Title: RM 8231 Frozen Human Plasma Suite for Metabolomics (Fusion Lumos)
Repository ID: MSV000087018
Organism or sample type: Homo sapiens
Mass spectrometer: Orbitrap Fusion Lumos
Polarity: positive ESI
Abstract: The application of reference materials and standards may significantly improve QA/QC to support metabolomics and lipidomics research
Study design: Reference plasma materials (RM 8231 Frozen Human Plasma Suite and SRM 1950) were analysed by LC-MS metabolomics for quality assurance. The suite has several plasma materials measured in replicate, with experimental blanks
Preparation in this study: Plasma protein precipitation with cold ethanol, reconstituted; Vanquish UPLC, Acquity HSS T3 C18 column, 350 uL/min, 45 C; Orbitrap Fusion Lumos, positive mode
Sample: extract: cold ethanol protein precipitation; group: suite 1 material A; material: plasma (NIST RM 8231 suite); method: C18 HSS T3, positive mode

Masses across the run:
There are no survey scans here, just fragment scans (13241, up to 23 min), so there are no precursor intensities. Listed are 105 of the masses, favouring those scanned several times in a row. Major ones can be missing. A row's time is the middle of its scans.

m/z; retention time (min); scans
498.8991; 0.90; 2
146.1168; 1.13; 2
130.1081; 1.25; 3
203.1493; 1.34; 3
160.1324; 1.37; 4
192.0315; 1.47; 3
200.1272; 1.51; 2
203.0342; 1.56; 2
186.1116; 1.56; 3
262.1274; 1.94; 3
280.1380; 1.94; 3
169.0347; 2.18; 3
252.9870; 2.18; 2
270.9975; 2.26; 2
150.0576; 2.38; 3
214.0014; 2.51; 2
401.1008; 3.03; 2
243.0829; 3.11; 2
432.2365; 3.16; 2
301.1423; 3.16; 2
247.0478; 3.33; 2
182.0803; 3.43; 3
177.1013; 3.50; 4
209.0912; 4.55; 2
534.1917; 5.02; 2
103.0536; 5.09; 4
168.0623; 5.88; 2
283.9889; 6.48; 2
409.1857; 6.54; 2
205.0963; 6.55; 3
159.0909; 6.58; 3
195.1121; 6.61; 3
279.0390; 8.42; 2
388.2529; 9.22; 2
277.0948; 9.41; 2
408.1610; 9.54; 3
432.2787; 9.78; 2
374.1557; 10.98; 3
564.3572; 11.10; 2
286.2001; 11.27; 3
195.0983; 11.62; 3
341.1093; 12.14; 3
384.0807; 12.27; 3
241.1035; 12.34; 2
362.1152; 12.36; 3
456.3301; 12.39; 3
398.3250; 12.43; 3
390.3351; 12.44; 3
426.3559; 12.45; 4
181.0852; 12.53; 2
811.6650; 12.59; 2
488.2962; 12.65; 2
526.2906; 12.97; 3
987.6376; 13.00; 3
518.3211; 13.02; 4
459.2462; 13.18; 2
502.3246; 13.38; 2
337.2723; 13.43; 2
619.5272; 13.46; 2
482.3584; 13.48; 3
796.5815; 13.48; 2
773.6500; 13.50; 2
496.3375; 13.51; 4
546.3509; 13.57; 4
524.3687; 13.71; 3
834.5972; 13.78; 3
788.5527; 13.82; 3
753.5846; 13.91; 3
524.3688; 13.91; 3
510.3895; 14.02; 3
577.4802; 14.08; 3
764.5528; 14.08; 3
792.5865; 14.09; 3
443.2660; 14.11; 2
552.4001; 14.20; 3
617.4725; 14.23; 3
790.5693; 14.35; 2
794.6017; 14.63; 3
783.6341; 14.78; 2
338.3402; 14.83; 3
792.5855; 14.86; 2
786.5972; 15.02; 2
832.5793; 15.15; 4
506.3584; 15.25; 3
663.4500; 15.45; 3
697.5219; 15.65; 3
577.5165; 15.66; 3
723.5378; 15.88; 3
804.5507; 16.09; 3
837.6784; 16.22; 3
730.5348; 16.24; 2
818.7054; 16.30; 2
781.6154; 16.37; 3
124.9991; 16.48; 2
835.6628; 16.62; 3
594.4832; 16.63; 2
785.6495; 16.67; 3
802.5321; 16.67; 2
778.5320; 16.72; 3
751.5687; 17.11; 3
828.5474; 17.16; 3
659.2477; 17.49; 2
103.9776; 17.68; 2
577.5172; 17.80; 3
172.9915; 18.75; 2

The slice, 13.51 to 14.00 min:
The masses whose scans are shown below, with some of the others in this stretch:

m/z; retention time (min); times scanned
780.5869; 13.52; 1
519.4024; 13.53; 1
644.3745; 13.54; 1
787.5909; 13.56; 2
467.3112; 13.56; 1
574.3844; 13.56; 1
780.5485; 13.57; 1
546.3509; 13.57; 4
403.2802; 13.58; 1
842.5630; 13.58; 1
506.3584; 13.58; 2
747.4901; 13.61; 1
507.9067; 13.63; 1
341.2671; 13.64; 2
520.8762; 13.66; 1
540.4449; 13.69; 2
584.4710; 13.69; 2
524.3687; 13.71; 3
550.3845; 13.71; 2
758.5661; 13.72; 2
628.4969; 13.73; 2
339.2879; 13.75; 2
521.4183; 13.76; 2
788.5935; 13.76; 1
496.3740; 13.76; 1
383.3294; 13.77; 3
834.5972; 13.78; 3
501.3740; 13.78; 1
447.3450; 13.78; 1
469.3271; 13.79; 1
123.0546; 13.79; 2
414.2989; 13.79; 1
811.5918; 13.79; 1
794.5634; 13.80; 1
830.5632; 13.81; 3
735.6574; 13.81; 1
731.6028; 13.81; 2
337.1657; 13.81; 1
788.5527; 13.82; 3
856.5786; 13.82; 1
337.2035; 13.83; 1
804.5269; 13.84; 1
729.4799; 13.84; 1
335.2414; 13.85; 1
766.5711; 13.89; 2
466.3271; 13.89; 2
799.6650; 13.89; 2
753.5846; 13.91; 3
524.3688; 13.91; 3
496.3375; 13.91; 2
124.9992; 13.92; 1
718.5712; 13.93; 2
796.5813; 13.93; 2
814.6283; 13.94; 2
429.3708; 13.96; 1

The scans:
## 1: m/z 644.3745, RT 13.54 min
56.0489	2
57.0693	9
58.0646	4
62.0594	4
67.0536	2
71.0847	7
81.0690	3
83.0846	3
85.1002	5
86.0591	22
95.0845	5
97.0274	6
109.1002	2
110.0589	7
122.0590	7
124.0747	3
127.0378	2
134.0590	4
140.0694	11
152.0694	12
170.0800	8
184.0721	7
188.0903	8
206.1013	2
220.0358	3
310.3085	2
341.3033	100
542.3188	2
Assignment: Ion formula C29H59NO12P+; adduct and structure open. Likely class: Glycerophospholipids.
Annotated peaks:
- m/z 57.0693 C4H9+
- m/z 71.0847 C5H11+
- m/z 85.1002 C6H13+
- m/z 86.0591 C4H8NO+
- m/z 95.0845 C7H11+
- m/z 97.0274 C5H5O2+
- m/z 110.0589 C6H8NO+
- m/z 122.0590 C7H8NO+
- m/z 140.0694 C7H10NO2+
- m/z 152.0694 C8H10NO2+
- m/z 170.0800 C8H12NO3+
- m/z 184.0721 C5H15NO4P+
- m/z 188.0903 C8H14NO4+
- m/z 341.3033 C21H41O3+

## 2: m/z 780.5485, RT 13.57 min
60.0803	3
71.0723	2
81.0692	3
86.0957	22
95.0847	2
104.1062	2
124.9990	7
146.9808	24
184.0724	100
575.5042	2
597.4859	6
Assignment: Ion formula C42H80NNaO8P+; adduct and structure open. Likely class: Glycerophospholipids. Another ion of the same compound would help confirm this.
Annotated peaks:
- m/z 86.0957 C5H12N+
- m/z 146.9808 C2H5NaO4P+

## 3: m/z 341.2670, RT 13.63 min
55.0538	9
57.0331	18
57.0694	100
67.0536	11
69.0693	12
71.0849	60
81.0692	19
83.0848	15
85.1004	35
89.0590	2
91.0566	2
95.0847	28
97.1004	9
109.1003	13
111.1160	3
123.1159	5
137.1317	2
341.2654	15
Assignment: Best formula C20H36O4 as [M+H]+; not identified further.
Annotated peaks:
- m/z 55.0538 C4H7+
- m/z 57.0331 C3H5O+
- m/z 57.0694 C4H9+
- m/z 67.0536 C5H7+
- m/z 69.0693 C5H9+
- m/z 71.0849 C5H11+
- m/z 81.0692 C6H9+
- m/z 83.0848 C6H11+
- m/z 85.1004 C6H13+
- m/z 95.0847 C7H11+
- m/z 97.1004 C7H13+
- m/z 109.1003 C8H13+
- m/z 123.1159 C9H15+
- m/z 341.2654 C20H37O4+ precursor

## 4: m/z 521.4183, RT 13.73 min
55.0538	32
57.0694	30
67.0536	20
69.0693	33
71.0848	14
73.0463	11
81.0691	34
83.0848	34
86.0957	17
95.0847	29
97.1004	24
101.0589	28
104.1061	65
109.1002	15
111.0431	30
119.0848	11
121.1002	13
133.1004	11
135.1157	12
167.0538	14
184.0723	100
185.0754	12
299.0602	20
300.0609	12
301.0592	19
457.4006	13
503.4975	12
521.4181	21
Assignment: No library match. Formula: undetermined. Precursor loses CH2O2 + H2O to 457.4006. Low-mass fragments fit 135.1157 C10H15+, 133.1004 C10H13+, 121.1002 C9H13+, 119.0848 C9H11+, 111.0431 C6H7O2+, 109.1002 C8H13+, 104.1061 C5H14NO+, 101.0589 C5H9O2+, 97.1004 C7H13+, 95.0847 C7H11+, 86.0957 C5H12N+, 83.0848 C6H11+, 81.0691 C6H9+, 71.0848 C5H11+, 69.0693 C5H9+, 67.0536 C5H7+, 57.0694 C4H9+, 55.0538 C4H7+. Possible markers: 104.1061 (choline).

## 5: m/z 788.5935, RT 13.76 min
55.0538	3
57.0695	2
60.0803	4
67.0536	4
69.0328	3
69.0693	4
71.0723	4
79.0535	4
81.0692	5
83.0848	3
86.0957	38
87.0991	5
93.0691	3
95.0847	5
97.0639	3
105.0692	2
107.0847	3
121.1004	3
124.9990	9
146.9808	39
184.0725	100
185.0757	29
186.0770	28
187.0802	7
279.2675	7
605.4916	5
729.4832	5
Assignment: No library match. Formula: undetermined. Low-mass fragments fit 95.0847 C7H11+, 86.0957 C5H12N+, 81.0692 C6H9+.

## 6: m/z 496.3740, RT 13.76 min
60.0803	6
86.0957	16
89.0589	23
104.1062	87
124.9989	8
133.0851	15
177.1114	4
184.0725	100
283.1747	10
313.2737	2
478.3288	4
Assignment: Likely formula C25H54NO6P ([M+H]+, ion C25H55NO6P+). Likely class: Glycerophospholipids.
Candidates for C25H54NO6P [M+H]+, with the chance of each:
- 1-O-Hexadecyl-2-O-methyl-rac-glycero-3-phosphocholine, CCCCCCCCCCCCCCCCOCC(COP(=O)([O-])OCC[N+](C)(C)C)OC 0.10
- 1-O-hexadecyl-2-C-methyl-3-phosphatidylcholine, CCCCCCCCCCCCCCCCOCC(C)(O)COP(=O)([O-])OCC[N+](C)(C)C 0.06
- other 0.84
Annotated peaks:
- m/z 60.0803 C3H10N+
- m/z 86.0957 C5H12N+
- m/z 104.1062 C5H14NO+
- m/z 124.9989 C2H6O4P+
- m/z 184.0725 C5H15NO4P+

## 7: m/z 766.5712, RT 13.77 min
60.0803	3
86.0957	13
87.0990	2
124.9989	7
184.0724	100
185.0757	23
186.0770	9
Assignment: ether phosphatidylcholine; PC O-36:5; C44H80NO7P; [M+H]+. Only the total of carbons and double bonds is known.
Annotated peaks:
- m/z 86.0957 C5H12N+
- m/z 124.9989 C2H6O4P+
- m/z 184.0724 C5H15NO4P+

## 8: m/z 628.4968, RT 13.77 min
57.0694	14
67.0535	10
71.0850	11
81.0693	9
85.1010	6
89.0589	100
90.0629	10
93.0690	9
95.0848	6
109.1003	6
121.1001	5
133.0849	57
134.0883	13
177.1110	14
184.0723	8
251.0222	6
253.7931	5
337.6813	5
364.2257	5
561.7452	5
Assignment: Tentatively CCCCCCCCCCCCCCOCCOCCOCCOCCOCCOCCOCCOCCOCCO or a related isomer (C32H66O10, [M+NH4]+). Likely class: Organooxygen compounds.
Annotated peaks:
- m/z 57.0694 C4H9+
- m/z 67.0535 C5H7+
- m/z 71.0850 C5H11+
- m/z 81.0693 C6H9+
- m/z 85.1010 C6H13+
- m/z 89.0589 C4H9O2+
- m/z 93.0690 C7H9+
- m/z 95.0848 C7H11+
- m/z 109.1003 C8H13+
- m/z 121.1001 C9H13+
- m/z 133.0849 C6H13O3+
- m/z 177.1110 C8H17O4+

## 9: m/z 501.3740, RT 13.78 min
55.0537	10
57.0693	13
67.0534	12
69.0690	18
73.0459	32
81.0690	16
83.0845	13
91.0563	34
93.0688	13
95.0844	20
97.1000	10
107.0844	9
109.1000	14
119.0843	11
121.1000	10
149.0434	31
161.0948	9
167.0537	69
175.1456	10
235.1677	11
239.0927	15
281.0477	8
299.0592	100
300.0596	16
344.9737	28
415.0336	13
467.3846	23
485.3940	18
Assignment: Likely siloxane background ion. This scan alone may not settle the call.

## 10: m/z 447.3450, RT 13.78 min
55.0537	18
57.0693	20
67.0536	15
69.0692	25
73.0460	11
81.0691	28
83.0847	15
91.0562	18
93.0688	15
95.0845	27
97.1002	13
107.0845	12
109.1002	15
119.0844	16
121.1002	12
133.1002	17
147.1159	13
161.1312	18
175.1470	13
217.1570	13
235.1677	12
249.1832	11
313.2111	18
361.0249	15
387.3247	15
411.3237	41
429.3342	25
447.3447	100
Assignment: Ion formula C28H47O4+; adduct and structure open.
Annotated peaks:
- m/z 55.0537 C4H7+
- m/z 57.0693 C4H9+
- m/z 67.0536 C5H7+
- m/z 69.0692 C5H9+
- m/z 81.0691 C6H9+
- m/z 83.0847 C6H11+
- m/z 93.0688 C7H9+
- m/z 95.0845 C7H11+
- m/z 97.1002 C7H13+
- m/z 107.0845 C8H11+
- m/z 109.1002 C8H13+
- m/z 119.0844 C9H11+
- m/z 121.1002 C9H13+
- m/z 133.1002 C10H13+
- m/z 147.1159 C11H15+
- m/z 161.1312 C12H17+
- m/z 175.1470 C13H19+
- m/z 217.1570 C15H21O+
- m/z 235.1677 C15H23O2+
- m/z 249.1832 C16H25O2+ (C12H22O2 lost)
- m/z 411.3237 C28H43O2+ (2 H2O lost)
- m/z 429.3342 C28H45O3+ (H2O lost)
- m/z 447.3447 C28H47O4+ precursor

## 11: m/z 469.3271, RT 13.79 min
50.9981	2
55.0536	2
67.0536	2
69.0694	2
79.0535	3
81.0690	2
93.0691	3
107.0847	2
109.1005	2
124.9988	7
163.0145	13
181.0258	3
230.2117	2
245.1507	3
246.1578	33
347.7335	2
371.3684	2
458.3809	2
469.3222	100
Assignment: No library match. Tentative formulas, best first: C28H46NaO4+, score 0.17. Low-mass fragments fit 109.1005 C8H13+, 107.0847 C8H11+, 93.0691 C7H9+, 81.0690 C6H9+, 79.0535 C6H7+, 69.0694 C5H9+, 67.0536 C5H7+, 55.0536 C4H7+.

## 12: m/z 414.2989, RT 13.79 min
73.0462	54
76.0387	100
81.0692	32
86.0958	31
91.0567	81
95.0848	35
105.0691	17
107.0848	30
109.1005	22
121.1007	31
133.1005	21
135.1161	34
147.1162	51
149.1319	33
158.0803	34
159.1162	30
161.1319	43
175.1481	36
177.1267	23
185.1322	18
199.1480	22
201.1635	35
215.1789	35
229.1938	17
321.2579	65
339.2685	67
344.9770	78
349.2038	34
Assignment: [M+H-2H2O]+ of C26H43NO5; probably Glycohyodeoxycholic acid, CC(CCC(=O)NCC(=O)O)C1CCC2C3CC(O)C4CC(O)CCC4(C)C3CCC12C or a near isomer. Likely class: Steroids and steroid derivatives.
Annotated peaks:
- m/z 76.0387 C2H6NO2+
- m/z 81.0692 C6H9+
- m/z 86.0958 C5H12N+
- m/z 95.0848 C7H11+
- m/z 105.0691 C8H9+
- m/z 107.0848 C8H11+
- m/z 109.1005 C8H13+
- m/z 121.1007 C9H13+
- m/z 133.1005 C10H13+
- m/z 135.1161 C10H15+
- m/z 147.1162 C11H15+
- m/z 149.1319 C11H17+
- m/z 158.0803 C7H12NO3+
- m/z 159.1162 C12H15+
- m/z 161.1319 C12H17+
- m/z 177.1267 C12H17O+
- m/z 229.1938 C17H25+ (C9H15NO3 lost)

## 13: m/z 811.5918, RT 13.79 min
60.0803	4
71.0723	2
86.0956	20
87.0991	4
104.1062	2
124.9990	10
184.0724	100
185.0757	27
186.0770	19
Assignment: Tentative composition C45H84N2O8P+. Another ion of the same compound would help confirm this.
Annotated peaks:
- m/z 86.0956 C5H12N+
- m/z 124.9990 C2H6O4P+
- m/z 184.0724 C5H15NO4P+

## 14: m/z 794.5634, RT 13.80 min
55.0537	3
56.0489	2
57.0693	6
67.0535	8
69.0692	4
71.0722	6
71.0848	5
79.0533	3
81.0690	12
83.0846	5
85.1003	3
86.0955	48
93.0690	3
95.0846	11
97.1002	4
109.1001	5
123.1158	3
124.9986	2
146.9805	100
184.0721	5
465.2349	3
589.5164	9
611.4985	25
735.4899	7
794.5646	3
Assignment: Likely formula C43H82NO8P ([M+Na]+, ion C43H82NNaO8P+). Likely class: Glycerophospholipids.
Annotated peaks:
- m/z 57.0693 C4H9+
- m/z 67.0535 C5H7+
- m/z 69.0692 C5H9+
- m/z 71.0848 C5H11+
- m/z 81.0690 C6H9+
- m/z 83.0846 C6H11+
- m/z 86.0955 C5H12N+
- m/z 95.0846 C7H11+
- m/z 109.1001 C8H13+
- m/z 146.9805 C2H5NaO4P+
- m/z 589.5164 C38H69O4+
- m/z 735.4899 C40H73NaO8P+ (C3H9N lost)
- m/z 794.5646 C43H82NNaO8P+ precursor

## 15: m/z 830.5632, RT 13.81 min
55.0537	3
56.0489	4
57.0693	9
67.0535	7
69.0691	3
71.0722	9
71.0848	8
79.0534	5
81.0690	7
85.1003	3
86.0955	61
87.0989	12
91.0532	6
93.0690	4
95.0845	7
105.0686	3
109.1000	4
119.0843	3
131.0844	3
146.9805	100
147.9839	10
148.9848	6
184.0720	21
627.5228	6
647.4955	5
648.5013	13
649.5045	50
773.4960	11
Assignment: Tentative composition C46H82NNaO8P+.
Annotated peaks:
- m/z 57.0693 C4H9+
- m/z 67.0535 C5H7+
- m/z 71.0848 C5H11+
- m/z 79.0534 C6H7+
- m/z 81.0690 C6H9+
- m/z 86.0955 C5H12N+
- m/z 91.0532 C7H7+
- m/z 95.0845 C7H11+
- m/z 109.1000 C8H13+
- m/z 146.9805 C2H5NaO4P+

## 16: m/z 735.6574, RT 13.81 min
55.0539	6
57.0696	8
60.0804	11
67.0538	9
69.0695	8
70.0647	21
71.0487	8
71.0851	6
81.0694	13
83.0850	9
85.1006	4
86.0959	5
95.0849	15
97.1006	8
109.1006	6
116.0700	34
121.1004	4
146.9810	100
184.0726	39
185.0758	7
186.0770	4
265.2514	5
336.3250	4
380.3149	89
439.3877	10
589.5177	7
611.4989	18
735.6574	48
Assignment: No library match. Formula: undetermined. Low-mass fragments fit 116.0700 C5H10NO2+, 109.1006 C8H13+, 97.1006 C7H13+, 95.0849 C7H11+, 83.0850 C6H11+, 81.0694 C6H9+, 71.0851 C5H11+, 71.0487 C4H7O+, 70.0647 C4H8N+, 69.0695 C5H9+, 67.0538 C5H7+, 60.0804 C3H10N+, 57.0696 C4H9+, 55.0539 C4H7+. Possible markers: 70.0647 (proline immonium).

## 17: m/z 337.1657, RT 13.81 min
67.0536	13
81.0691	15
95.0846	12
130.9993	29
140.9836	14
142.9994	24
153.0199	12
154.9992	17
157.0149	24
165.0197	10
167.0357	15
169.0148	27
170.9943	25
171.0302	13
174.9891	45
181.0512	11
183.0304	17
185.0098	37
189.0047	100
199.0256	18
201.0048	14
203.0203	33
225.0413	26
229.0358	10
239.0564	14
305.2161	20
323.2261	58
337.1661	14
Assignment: Likely metal adduct ion.

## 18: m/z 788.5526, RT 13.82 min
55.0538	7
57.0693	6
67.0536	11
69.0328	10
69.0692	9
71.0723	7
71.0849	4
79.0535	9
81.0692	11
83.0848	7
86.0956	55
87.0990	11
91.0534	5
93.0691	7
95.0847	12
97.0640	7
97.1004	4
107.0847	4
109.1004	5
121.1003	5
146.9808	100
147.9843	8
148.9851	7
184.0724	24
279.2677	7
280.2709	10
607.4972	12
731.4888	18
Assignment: Elutes with scan 7, and the two masses fit one molecule, C44H80NO7P, as [M+H]+ there and [M+Na]+ here. A weak lead: PC O-36:5, C44H80NO7P, [M+Na]+.
Annotated peaks:
- m/z 55.0538 C4H7+
- m/z 57.0693 C4H9+
- m/z 67.0536 C5H7+
- m/z 69.0328 C4H5O+
- m/z 69.0692 C5H9+
- m/z 71.0849 C5H11+
- m/z 79.0535 C6H7+
- m/z 81.0692 C6H9+
- m/z 83.0848 C6H11+
- m/z 86.0956 C5H12N+
- m/z 91.0534 C7H7+
- m/z 93.0691 C7H9+
- m/z 95.0847 C7H11+
- m/z 97.0640 C6H9O+
- m/z 97.1004 C7H13+
- m/z 107.0847 C8H11+
- m/z 109.1004 C8H13+
- m/z 121.1003 C9H13+
- m/z 146.9808 C2H5NaO4P+

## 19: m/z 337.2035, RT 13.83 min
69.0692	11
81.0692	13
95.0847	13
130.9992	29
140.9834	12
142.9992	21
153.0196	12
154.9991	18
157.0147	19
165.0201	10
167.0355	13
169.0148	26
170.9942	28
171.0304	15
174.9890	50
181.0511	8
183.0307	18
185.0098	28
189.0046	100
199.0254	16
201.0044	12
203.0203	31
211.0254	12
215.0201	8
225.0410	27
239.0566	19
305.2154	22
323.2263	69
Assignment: Probably not a sample metabolite as such: calcium adduct ion, CaC15H36NO2Cl+.

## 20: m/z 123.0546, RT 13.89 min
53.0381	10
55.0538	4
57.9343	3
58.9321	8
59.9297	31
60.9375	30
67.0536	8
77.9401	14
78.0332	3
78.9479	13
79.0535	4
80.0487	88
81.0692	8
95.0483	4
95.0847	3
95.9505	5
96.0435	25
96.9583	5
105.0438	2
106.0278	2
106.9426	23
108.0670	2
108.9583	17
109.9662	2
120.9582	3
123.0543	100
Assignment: [M+H]+ of C6H6N2O: Nicotinamide, NC(=O)c1cccnc1.

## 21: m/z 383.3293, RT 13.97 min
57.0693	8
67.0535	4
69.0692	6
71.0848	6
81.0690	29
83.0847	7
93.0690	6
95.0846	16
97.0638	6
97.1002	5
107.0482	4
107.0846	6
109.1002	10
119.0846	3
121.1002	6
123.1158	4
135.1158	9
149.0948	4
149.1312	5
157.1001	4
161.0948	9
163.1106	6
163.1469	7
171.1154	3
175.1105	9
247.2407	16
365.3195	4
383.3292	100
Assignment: Tentatively 3,5-cholestadien-7-one, CC(C)CCCC(C)C1CCC2C3C(=O)C=C4C=CCCC4(C)C3CCC12C or a related isomer (C27H42O, [M+H]+). Likely class: Steroids and steroid derivatives.
Candidates for C27H42O [M+H]+, with the chance of each:
- 3,5-cholestadien-7-one, CC(C)CCCC(C)C1CCC2C3C(=O)C=C4C=CCCC4(C)C3CCC12C 0.41
- CC(C)CCCC(C)C1CCC2C3=CC=C4CC(=O)CCC4(C)C3CCC21C 0.20
- CC(C)CCCC(C)C1CCC2C3=CC(=O)C4CC=CCC4(C)C3CCC21C 0.06
- other 0.33
Annotated peaks:
- m/z 57.0693 C4H9+
- m/z 67.0535 C5H7+
- m/z 69.0692 C5H9+
- m/z 71.0848 C5H11+
- m/z 81.0690 C6H9+
- m/z 83.0847 C6H11+
- m/z 93.0690 C7H9+
- m/z 95.0846 C7H11+
- m/z 97.0638 C6H9O+
- m/z 97.1002 C7H13+
- m/z 107.0482 C7H7O+
- m/z 107.0846 C8H11+
- m/z 109.1002 C8H13+
- m/z 119.0846 C9H11+
- m/z 121.1002 C9H13+
- m/z 123.1158 C9H15+
- m/z 135.1158 C10H15+
- m/z 149.0948 C10H13O+
- m/z 149.1312 C11H17+
- m/z 157.1001 C12H13+
- m/z 161.0948 C11H13O+
- m/z 163.1106 C11H15O+
- m/z 163.1469 C12H19+
- m/z 171.1154 C13H15+
- m/z 175.1105 C12H15O+
- m/z 247.2407 C18H31+ (C9H12O lost)
- m/z 383.3292 C27H43O+ precursor

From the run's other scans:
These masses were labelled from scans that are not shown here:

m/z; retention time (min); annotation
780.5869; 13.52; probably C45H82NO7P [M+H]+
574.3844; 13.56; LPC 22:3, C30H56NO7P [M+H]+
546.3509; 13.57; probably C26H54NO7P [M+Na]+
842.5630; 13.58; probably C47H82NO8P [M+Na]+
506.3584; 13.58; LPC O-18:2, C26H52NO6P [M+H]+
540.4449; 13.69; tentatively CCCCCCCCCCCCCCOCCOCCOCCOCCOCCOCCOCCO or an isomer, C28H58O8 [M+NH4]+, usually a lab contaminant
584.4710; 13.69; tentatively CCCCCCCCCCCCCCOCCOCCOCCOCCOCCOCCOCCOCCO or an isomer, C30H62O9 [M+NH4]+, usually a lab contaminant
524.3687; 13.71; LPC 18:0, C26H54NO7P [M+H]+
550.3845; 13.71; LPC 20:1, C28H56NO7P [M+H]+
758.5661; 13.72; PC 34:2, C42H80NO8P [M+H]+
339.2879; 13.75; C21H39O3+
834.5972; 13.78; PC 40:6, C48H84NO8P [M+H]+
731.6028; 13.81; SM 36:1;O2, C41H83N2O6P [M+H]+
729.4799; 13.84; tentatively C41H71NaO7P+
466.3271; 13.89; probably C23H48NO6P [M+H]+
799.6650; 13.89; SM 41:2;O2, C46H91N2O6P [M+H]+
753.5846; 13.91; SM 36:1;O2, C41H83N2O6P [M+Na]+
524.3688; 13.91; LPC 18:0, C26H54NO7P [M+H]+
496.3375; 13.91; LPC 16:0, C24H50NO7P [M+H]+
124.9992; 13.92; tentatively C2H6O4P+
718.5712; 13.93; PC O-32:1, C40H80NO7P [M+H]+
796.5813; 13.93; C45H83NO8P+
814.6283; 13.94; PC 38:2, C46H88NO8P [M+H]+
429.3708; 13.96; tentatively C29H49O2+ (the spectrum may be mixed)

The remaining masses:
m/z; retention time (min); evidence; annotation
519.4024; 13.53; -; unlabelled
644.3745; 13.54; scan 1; C29H59NO12P+
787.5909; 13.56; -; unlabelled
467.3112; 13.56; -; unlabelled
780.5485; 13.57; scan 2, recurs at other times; probably C42H80NNaO8P+ (perhaps background, or a peak's tail)
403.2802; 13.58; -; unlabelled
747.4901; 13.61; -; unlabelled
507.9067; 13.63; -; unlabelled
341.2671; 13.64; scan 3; probably C20H36O4 [M+H]+
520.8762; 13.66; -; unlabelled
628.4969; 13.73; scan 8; tentatively CCCCCCCCCCCCCCOCCOCCOCCOCCOCCOCCOCCOCCOCCO or an isomer, C32H66O10 [M+NH4]+, usually a lab contaminant
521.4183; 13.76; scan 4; unlabelled
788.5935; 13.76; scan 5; unlabelled
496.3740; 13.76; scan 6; probably C25H54NO6P [M+H]+
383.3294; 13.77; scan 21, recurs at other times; tentatively 3,5-cholestadien-7-one or an isomer, C27H42O [M+H]+ (perhaps background, or a peak's tail)
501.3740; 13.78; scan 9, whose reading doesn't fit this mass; unlabelled
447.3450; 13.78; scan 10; C28H47O4+
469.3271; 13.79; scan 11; unlabelled
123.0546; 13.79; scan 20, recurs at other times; likely Nicotinamide, C6H6N2O [M+H]+ (perhaps background, or a peak's tail)
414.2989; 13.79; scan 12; likely Glycohyodeoxycholic acid or an isomer, C26H43NO5 [M+H-2H2O]+
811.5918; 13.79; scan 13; tentatively C45H84N2O8P+
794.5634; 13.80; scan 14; probably C43H82NO8P [M+Na]+
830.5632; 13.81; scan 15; tentatively C46H82NNaO8P+
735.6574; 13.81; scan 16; unlabelled
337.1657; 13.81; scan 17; probably a metal adduct ion
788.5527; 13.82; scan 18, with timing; probably [M+Na]+ of the molecule that gives 766.5711 (PC O-36:5)
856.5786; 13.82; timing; probably [M+Na]+ of the molecule that gives 834.5972 (PC 40:6)
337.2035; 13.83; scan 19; probably a calcium adduct ion
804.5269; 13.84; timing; probably [M+K]+ of the molecule that gives 766.5711 (PC O-36:5)
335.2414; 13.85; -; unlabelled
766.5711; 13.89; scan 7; PC O-36:5, C44H80NO7P [M+H]+

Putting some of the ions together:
- At 13.78 min, 2 masses probably come from one molecule, PC 40:6 (C48H84NO8P): 834.5972 [M+H]+ and 856.5786 [M+Na]+.
- At 13.89 min, 3 masses probably come from one molecule, PC O-36:5 (C44H80NO7P): 766.5711 [M+H]+, 788.5527 [M+Na]+ and 804.5269 [M+K]+.